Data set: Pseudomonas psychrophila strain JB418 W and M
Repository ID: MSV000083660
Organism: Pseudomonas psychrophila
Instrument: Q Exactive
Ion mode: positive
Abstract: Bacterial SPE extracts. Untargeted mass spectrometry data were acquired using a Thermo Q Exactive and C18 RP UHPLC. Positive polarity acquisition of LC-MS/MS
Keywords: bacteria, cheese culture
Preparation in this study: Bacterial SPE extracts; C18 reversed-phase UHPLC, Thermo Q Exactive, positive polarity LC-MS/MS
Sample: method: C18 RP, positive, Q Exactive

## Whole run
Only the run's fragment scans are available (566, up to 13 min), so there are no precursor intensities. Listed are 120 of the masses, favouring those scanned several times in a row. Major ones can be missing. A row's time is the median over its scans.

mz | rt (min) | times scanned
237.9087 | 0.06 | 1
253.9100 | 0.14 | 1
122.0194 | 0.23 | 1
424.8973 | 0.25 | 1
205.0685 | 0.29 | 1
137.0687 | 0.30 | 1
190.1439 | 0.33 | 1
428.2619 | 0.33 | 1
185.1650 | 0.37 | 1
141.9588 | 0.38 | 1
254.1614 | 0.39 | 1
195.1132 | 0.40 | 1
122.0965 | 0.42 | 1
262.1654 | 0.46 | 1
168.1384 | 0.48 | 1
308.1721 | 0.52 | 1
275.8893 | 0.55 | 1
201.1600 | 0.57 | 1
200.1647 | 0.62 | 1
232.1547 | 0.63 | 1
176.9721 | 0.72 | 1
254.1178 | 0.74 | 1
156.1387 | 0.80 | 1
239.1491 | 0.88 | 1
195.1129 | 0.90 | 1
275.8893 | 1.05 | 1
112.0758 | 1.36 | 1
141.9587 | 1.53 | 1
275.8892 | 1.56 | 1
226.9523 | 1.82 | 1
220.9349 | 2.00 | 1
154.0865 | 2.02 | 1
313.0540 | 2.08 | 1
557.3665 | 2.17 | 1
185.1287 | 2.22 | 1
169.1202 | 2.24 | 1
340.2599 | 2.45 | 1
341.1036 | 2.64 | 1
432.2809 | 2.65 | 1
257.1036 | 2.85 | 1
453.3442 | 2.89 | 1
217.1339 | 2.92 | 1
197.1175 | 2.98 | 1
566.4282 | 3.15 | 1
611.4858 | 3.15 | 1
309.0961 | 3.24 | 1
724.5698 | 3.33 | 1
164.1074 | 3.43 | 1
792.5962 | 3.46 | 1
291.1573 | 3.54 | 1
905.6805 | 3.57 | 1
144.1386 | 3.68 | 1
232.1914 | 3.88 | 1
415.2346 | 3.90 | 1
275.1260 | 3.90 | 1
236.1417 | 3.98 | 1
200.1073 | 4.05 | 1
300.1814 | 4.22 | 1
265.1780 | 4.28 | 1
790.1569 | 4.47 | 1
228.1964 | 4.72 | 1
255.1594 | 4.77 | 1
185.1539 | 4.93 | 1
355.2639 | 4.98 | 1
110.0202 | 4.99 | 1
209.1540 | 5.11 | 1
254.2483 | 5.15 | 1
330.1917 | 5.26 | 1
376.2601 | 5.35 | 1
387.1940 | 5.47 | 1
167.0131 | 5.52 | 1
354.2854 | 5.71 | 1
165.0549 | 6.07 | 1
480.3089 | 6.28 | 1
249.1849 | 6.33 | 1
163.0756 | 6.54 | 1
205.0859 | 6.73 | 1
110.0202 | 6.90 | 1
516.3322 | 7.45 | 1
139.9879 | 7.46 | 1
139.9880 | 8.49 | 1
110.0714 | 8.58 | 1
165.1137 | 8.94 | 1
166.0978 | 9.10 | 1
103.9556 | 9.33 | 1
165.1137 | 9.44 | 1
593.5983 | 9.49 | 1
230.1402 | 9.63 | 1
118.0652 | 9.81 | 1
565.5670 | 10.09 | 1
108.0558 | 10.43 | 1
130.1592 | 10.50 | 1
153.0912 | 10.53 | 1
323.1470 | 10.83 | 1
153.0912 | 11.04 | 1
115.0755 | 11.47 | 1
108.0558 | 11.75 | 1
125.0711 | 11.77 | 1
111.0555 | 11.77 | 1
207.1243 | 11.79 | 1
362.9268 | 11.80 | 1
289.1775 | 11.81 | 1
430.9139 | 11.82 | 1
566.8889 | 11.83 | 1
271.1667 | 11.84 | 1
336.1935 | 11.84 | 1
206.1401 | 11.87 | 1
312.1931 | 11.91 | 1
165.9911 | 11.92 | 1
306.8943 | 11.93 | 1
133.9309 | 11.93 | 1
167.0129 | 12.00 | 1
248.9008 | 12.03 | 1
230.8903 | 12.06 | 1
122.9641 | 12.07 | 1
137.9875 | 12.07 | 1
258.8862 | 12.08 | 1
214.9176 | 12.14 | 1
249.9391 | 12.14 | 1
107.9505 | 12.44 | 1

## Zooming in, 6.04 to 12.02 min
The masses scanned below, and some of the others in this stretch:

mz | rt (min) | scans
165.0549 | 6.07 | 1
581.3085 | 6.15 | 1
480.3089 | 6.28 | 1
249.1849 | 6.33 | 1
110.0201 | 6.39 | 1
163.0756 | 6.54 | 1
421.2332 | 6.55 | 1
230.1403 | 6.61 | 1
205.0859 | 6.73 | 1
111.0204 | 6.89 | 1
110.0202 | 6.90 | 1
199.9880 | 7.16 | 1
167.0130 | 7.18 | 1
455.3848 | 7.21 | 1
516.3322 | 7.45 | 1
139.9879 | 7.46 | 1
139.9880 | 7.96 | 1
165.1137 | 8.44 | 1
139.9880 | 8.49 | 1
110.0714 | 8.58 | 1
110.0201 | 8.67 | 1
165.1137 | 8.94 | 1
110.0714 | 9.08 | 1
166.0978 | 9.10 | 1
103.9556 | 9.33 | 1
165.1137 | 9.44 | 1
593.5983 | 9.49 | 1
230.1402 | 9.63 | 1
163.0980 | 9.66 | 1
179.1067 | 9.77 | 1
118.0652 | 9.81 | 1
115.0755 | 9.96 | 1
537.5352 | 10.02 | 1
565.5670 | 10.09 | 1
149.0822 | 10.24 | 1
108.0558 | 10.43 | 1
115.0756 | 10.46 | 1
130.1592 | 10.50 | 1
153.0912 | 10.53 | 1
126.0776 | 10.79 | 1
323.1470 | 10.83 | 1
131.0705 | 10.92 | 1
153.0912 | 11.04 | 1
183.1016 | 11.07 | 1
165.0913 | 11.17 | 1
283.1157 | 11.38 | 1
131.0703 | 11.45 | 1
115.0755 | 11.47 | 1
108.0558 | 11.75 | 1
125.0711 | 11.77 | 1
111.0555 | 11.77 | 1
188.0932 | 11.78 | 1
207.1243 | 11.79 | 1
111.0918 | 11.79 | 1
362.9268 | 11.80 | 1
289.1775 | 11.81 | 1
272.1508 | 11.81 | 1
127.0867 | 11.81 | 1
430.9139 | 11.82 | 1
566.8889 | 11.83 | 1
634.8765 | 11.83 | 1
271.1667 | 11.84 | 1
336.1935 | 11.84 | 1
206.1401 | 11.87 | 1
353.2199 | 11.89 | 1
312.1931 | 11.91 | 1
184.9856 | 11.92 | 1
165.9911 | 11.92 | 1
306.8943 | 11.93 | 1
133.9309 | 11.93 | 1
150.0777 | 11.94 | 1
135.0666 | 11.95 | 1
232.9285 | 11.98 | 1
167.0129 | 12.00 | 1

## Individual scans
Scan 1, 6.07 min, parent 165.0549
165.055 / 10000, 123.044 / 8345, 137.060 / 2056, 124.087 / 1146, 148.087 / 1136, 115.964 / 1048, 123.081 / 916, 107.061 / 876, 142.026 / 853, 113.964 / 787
Ion formula C9H9O3+; adduct and structure open.
Fragment ions:
- 165.055 precursor
- 137.060 C8H9O2+
- 123.044 C7H7O2+

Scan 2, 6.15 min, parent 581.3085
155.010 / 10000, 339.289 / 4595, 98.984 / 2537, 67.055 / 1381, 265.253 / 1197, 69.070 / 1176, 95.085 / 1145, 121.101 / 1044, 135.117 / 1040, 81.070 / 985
A weak lead: LPI 18:1, C27H51O12P, [M+H-H2O]+.
Fragment ions:
- 339.289 C21H39O3+
- 265.253 C18H33O+
- 155.010 C3H8O5P+
- 135.117 C10H15+
- 121.101 C9H13+
- 98.984 H4O4P+
- 95.085 C7H11+
- 81.070 C6H9+
- 69.070 C5H9+
- 67.055 C5H7+

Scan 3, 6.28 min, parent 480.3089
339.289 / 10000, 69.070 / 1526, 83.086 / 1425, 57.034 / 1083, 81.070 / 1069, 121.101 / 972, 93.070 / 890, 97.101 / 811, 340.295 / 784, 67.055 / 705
Fragments are those of a lysophosphatidylethanolamine. Mass fits LPE 18:1, C23H46NO7P, as [M+H]+.
Fragment ions:
- 339.289 C21H39O3+
- 121.101 C9H13+
- 97.101 C7H13+
- 93.070 C7H9+
- 83.086 C6H11+
- 81.070 C6H9+
- 69.070 C5H9+
- 67.055 C5H7+
- 57.034 C3H5O+

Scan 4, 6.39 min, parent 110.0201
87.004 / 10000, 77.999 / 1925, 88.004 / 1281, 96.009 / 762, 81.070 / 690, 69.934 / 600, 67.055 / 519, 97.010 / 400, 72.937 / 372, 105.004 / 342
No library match. No formula scored well.

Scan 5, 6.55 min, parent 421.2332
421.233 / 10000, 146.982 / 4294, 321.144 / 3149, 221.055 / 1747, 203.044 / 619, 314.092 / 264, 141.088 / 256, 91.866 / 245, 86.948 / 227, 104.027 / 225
Likely formula C18H39O7P ([M+Na]+, ion C18H39NaO7P+). Class: Organic phosphoric acids and derivatives.
Fragment ions:
- 421.233 precursor
- 321.144 C12H27NaO6P+
- 221.055 C6H15NaO5P+
- 203.044 C6H13NaO4P+
- 146.982 C2H5NaO4P+
- 141.088 C6H14NaO2+
Possible structures for C18H39O7P [M+Na]+ (probability):
- 0.17 Tri(butoxyethyl)phosphate, CCCCOCCOP(=O)(OCCOCCCC)OCCOCCCC
- 0.83 not listed

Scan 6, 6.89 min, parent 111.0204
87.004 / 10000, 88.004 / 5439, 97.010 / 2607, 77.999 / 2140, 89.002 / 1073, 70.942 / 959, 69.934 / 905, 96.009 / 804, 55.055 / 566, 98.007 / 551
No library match. No formula scored well.

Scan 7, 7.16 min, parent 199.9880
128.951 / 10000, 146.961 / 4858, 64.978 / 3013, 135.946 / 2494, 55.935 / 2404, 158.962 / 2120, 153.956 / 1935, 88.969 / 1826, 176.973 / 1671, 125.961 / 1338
Reads as inorganic or metal-containing ion.

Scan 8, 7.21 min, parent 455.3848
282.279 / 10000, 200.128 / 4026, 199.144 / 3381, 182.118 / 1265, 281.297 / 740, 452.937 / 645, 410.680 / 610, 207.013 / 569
Likely formula C26H50N2O4 ([M+H]+, ion C26H51N2O4+). Class: Fatty Acyls.
Fragment ions:
- 282.279 C18H36NO+
- 200.128 C10H18NO3+
- 199.144 C10H19N2O2+
- 182.118 C10H16NO2+

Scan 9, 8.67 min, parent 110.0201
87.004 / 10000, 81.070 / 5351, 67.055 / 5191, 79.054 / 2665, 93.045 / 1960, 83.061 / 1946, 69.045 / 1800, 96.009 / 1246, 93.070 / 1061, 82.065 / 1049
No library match. No formula scored well.

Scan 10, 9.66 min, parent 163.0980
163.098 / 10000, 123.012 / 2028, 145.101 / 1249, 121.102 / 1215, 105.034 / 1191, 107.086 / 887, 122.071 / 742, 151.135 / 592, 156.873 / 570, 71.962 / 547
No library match. No formula scored well. By mass alone: 122.071 C6H8N3+, 121.102 C9H13+, 107.086 C8H11+.

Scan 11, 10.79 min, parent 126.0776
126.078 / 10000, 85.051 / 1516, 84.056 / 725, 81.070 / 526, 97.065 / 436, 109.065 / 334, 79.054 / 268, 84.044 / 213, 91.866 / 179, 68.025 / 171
Ion formula C4H8N5+; adduct and structure open. Class: Triazines.
Fragment ions:
- 126.078 precursor
- 84.056 C3H6N3+

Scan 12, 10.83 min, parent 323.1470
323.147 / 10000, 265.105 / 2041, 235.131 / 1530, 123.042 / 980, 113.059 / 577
Likely formula C15H24O6 ([M+Na]+, ion C15H24NaO6+).
Fragment ions:
- 323.147 precursor
- 265.105 C12H18NaO5+
- 235.131 C12H20NaO3+
- 123.042 C5H8NaO2+
- 113.059 C6H9O2+

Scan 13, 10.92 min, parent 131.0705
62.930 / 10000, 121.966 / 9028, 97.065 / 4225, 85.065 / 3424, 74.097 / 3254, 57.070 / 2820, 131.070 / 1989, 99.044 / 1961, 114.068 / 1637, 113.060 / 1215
Likely formula C6H10O3 ([M+H]+, ion C6H11O3+).

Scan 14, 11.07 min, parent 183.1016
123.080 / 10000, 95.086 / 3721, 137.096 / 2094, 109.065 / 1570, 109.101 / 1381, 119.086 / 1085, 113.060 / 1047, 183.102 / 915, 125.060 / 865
Ion formula C10H15O3+; adduct and structure open.
Fragment ions:
- 183.102 precursor
- 137.096 C9H13O+
- 125.060 C7H9O2+
- 123.080 C8H11O+
- 119.086 C9H11+
- 113.060 C6H9O2+
- 109.101 C8H13+
- 109.065 C7H9O+
- 95.086 C7H11+

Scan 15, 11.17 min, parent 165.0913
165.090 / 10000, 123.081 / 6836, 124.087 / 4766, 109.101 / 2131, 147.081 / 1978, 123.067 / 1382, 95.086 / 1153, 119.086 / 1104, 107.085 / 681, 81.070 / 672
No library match. No formula scored well. Neutral losses: H2O to 147.081, C2H2O to 123.081, CH2O2 to 119.086. By mass alone: 124.087 C6H10N3+, 123.081 C8H11O+, 119.086 C9H11+, 109.101 C8H13+, 95.086 C7H11+, 81.070 C6H9+.

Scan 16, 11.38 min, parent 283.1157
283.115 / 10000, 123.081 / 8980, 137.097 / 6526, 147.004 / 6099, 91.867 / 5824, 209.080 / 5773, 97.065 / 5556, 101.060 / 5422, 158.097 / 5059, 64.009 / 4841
Tentative composition C12H20NaO6+. This scan alone may not settle the call.

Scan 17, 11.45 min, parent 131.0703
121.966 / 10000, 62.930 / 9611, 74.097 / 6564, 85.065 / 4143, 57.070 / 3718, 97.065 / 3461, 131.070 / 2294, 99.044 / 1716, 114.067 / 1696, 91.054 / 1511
Likely formula C6H10O3 ([M+H]+, ion C6H11O3+).

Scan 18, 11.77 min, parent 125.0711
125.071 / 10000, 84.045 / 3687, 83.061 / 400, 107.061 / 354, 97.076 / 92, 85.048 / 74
Ion formula C6H9N2O+; adduct and structure open.
Fragment ions:
- 125.071 precursor
- 107.061 C6H7N2+
- 84.045 C4H6NO+
- 83.061 C4H7N2+

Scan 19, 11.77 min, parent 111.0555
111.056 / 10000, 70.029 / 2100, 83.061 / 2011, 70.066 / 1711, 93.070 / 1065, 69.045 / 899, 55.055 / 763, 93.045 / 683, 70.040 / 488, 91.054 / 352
Ion formula C5H7N2O+; adduct and structure open.
Fragment ions:
- 111.056 precursor
- 93.045 C5H5N2+
- 83.061 C4H7N2+
- 70.029 C3H4NO+
- 69.045 C3H5N2+
- 55.055 C4H7+

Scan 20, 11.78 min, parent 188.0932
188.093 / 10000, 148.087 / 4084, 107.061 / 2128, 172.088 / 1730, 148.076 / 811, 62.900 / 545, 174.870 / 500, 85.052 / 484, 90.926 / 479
Likely formula C9H9N5 ([M+H]+, ion C9H10N5+).
Fragment ions:
- 188.093 precursor
- 148.087 C8H10N3+
- 107.061 C6H7N2+
Possible structures for C9H9N5 [M+H]+ (probability):
- 0.18 Amanozine, Nc1ncnc(Nc2ccccc2)n1
- 0.82 not listed

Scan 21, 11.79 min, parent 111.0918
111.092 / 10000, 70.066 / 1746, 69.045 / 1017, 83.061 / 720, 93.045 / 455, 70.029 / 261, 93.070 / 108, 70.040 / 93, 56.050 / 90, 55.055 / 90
Ion formula C6H11N2+; adduct and structure open.
Fragment ions:
- 111.092 precursor
- 83.061 C4H7N2+
- 70.066 C4H8N+
- 69.045 C3H5N2+
- 56.050 C3H6N+
- 55.055 C4H7+

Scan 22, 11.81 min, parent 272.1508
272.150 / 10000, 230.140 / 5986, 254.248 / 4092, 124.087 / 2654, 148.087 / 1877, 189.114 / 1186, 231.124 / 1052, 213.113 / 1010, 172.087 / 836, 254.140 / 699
Ion formula C14H18N5O+; adduct and structure open. Another ion of the same compound would help confirm this.
Fragment ions:
- 272.150 precursor
- 254.140 C14H16N5+
- 231.124 C12H15N4O+
- 230.140 C12H16N5+
- 213.113 C12H13N4+
- 189.114 C10H13N4+
- 172.087 C10H10N3+
- 148.087 C8H10N3+
- 124.087 C6H10N3+

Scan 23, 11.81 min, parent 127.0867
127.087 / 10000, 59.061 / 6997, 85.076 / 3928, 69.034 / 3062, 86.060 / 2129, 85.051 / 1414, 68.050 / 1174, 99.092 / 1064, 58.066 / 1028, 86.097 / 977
Ion formula C6H11N2O+; adduct and structure open.
Fragment ions:
- 127.087 precursor
- 99.092 C5H11N2+
- 86.060 C4H8NO+
- 85.076 C4H9N2+
- 69.034 C4H5O+
- 68.050 C4H6N+
- 59.061 C2H7N2+
- 58.066 C3H8N+

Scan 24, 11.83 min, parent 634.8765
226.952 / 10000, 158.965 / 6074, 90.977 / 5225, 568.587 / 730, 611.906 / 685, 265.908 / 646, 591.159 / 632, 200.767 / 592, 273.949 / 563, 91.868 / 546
Reads as salt cluster ion.

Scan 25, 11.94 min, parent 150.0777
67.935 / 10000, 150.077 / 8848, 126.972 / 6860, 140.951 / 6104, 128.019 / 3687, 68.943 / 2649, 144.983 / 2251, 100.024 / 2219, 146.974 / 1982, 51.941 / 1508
Reads as inorganic or metal-containing ion.

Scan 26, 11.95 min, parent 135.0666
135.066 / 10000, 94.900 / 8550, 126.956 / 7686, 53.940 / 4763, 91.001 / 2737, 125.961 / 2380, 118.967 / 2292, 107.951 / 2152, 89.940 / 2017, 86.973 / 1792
Reads as inorganic or metal-containing ion. This scan alone may not settle the call.

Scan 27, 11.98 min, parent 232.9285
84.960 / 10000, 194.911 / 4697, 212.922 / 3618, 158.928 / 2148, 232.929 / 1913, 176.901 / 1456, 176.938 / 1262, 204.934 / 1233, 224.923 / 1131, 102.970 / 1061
Reads as inorganic or metal-containing ion.

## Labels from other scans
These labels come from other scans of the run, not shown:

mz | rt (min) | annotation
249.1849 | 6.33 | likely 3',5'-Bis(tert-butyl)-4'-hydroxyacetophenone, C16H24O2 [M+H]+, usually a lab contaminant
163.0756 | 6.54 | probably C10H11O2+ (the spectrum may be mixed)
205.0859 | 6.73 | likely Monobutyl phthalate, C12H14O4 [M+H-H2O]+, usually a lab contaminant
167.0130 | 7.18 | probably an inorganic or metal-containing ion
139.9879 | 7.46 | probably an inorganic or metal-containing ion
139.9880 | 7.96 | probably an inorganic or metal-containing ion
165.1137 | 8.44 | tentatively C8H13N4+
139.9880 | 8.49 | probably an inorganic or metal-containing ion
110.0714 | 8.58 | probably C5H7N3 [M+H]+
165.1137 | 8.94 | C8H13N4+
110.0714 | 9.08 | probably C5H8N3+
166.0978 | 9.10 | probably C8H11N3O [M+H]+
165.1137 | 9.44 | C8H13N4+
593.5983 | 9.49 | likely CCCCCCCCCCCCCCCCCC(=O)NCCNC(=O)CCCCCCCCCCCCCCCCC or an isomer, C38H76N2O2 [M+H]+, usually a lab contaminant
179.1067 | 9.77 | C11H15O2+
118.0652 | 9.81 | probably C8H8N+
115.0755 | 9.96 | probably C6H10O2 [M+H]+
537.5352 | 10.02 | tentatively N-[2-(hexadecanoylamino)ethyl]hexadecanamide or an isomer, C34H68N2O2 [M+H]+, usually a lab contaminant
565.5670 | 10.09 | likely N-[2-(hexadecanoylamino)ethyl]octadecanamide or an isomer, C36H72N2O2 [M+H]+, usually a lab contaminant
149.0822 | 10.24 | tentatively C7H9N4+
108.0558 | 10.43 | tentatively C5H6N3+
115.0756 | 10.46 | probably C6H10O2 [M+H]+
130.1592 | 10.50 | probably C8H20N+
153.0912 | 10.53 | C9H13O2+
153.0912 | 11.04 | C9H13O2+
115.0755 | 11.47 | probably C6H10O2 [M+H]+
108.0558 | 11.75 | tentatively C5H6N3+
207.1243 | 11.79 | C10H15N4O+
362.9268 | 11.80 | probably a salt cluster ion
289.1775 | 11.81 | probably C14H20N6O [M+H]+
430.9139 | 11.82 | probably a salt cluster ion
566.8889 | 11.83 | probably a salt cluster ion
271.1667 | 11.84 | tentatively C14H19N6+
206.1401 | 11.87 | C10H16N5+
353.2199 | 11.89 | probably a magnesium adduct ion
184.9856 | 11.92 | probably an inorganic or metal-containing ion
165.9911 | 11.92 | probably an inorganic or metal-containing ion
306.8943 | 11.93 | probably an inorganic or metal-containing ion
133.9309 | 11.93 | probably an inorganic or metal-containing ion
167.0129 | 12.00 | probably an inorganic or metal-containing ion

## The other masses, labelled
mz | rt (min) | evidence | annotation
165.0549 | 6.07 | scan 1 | C9H9O3+
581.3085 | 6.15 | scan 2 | tentatively LPI 18:1, C27H51O12P [M+H-H2O]+
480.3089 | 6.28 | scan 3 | LPE 18:1, C23H46NO7P [M+H]+
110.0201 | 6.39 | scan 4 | unassigned
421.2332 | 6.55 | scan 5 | probably C18H39O7P [M+Na]+
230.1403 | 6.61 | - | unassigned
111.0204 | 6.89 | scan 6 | unassigned
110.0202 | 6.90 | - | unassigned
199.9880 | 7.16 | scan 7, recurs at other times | probably an inorganic or metal-containing ion (perhaps background, or a peak's tail)
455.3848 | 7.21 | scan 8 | probably C26H50N2O4 [M+H]+
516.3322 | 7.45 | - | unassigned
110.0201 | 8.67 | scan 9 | unassigned
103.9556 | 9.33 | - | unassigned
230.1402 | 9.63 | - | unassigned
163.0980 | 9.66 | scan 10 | unassigned
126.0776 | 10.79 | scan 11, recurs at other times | C4H8N5+ (perhaps background, or a peak's tail)
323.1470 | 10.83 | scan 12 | probably C15H24O6 [M+Na]+
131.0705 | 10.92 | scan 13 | probably C6H10O3 [M+H]+
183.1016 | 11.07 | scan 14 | C10H15O3+
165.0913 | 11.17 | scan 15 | unassigned
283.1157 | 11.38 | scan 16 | tentatively C12H20NaO6+
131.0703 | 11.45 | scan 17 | probably C6H10O3 [M+H]+
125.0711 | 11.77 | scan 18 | C6H9N2O+
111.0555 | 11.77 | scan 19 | C5H7N2O+
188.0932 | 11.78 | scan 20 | probably C9H9N5 [M+H]+
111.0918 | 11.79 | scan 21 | C6H11N2+
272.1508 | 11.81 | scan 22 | probably C14H18N5O+
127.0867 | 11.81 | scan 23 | C6H11N2O+
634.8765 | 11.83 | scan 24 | probably a salt cluster ion
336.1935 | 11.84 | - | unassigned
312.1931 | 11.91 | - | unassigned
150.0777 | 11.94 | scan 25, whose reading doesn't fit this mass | unassigned
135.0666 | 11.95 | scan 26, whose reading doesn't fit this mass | unassigned
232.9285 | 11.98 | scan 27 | probably an inorganic or metal-containing ion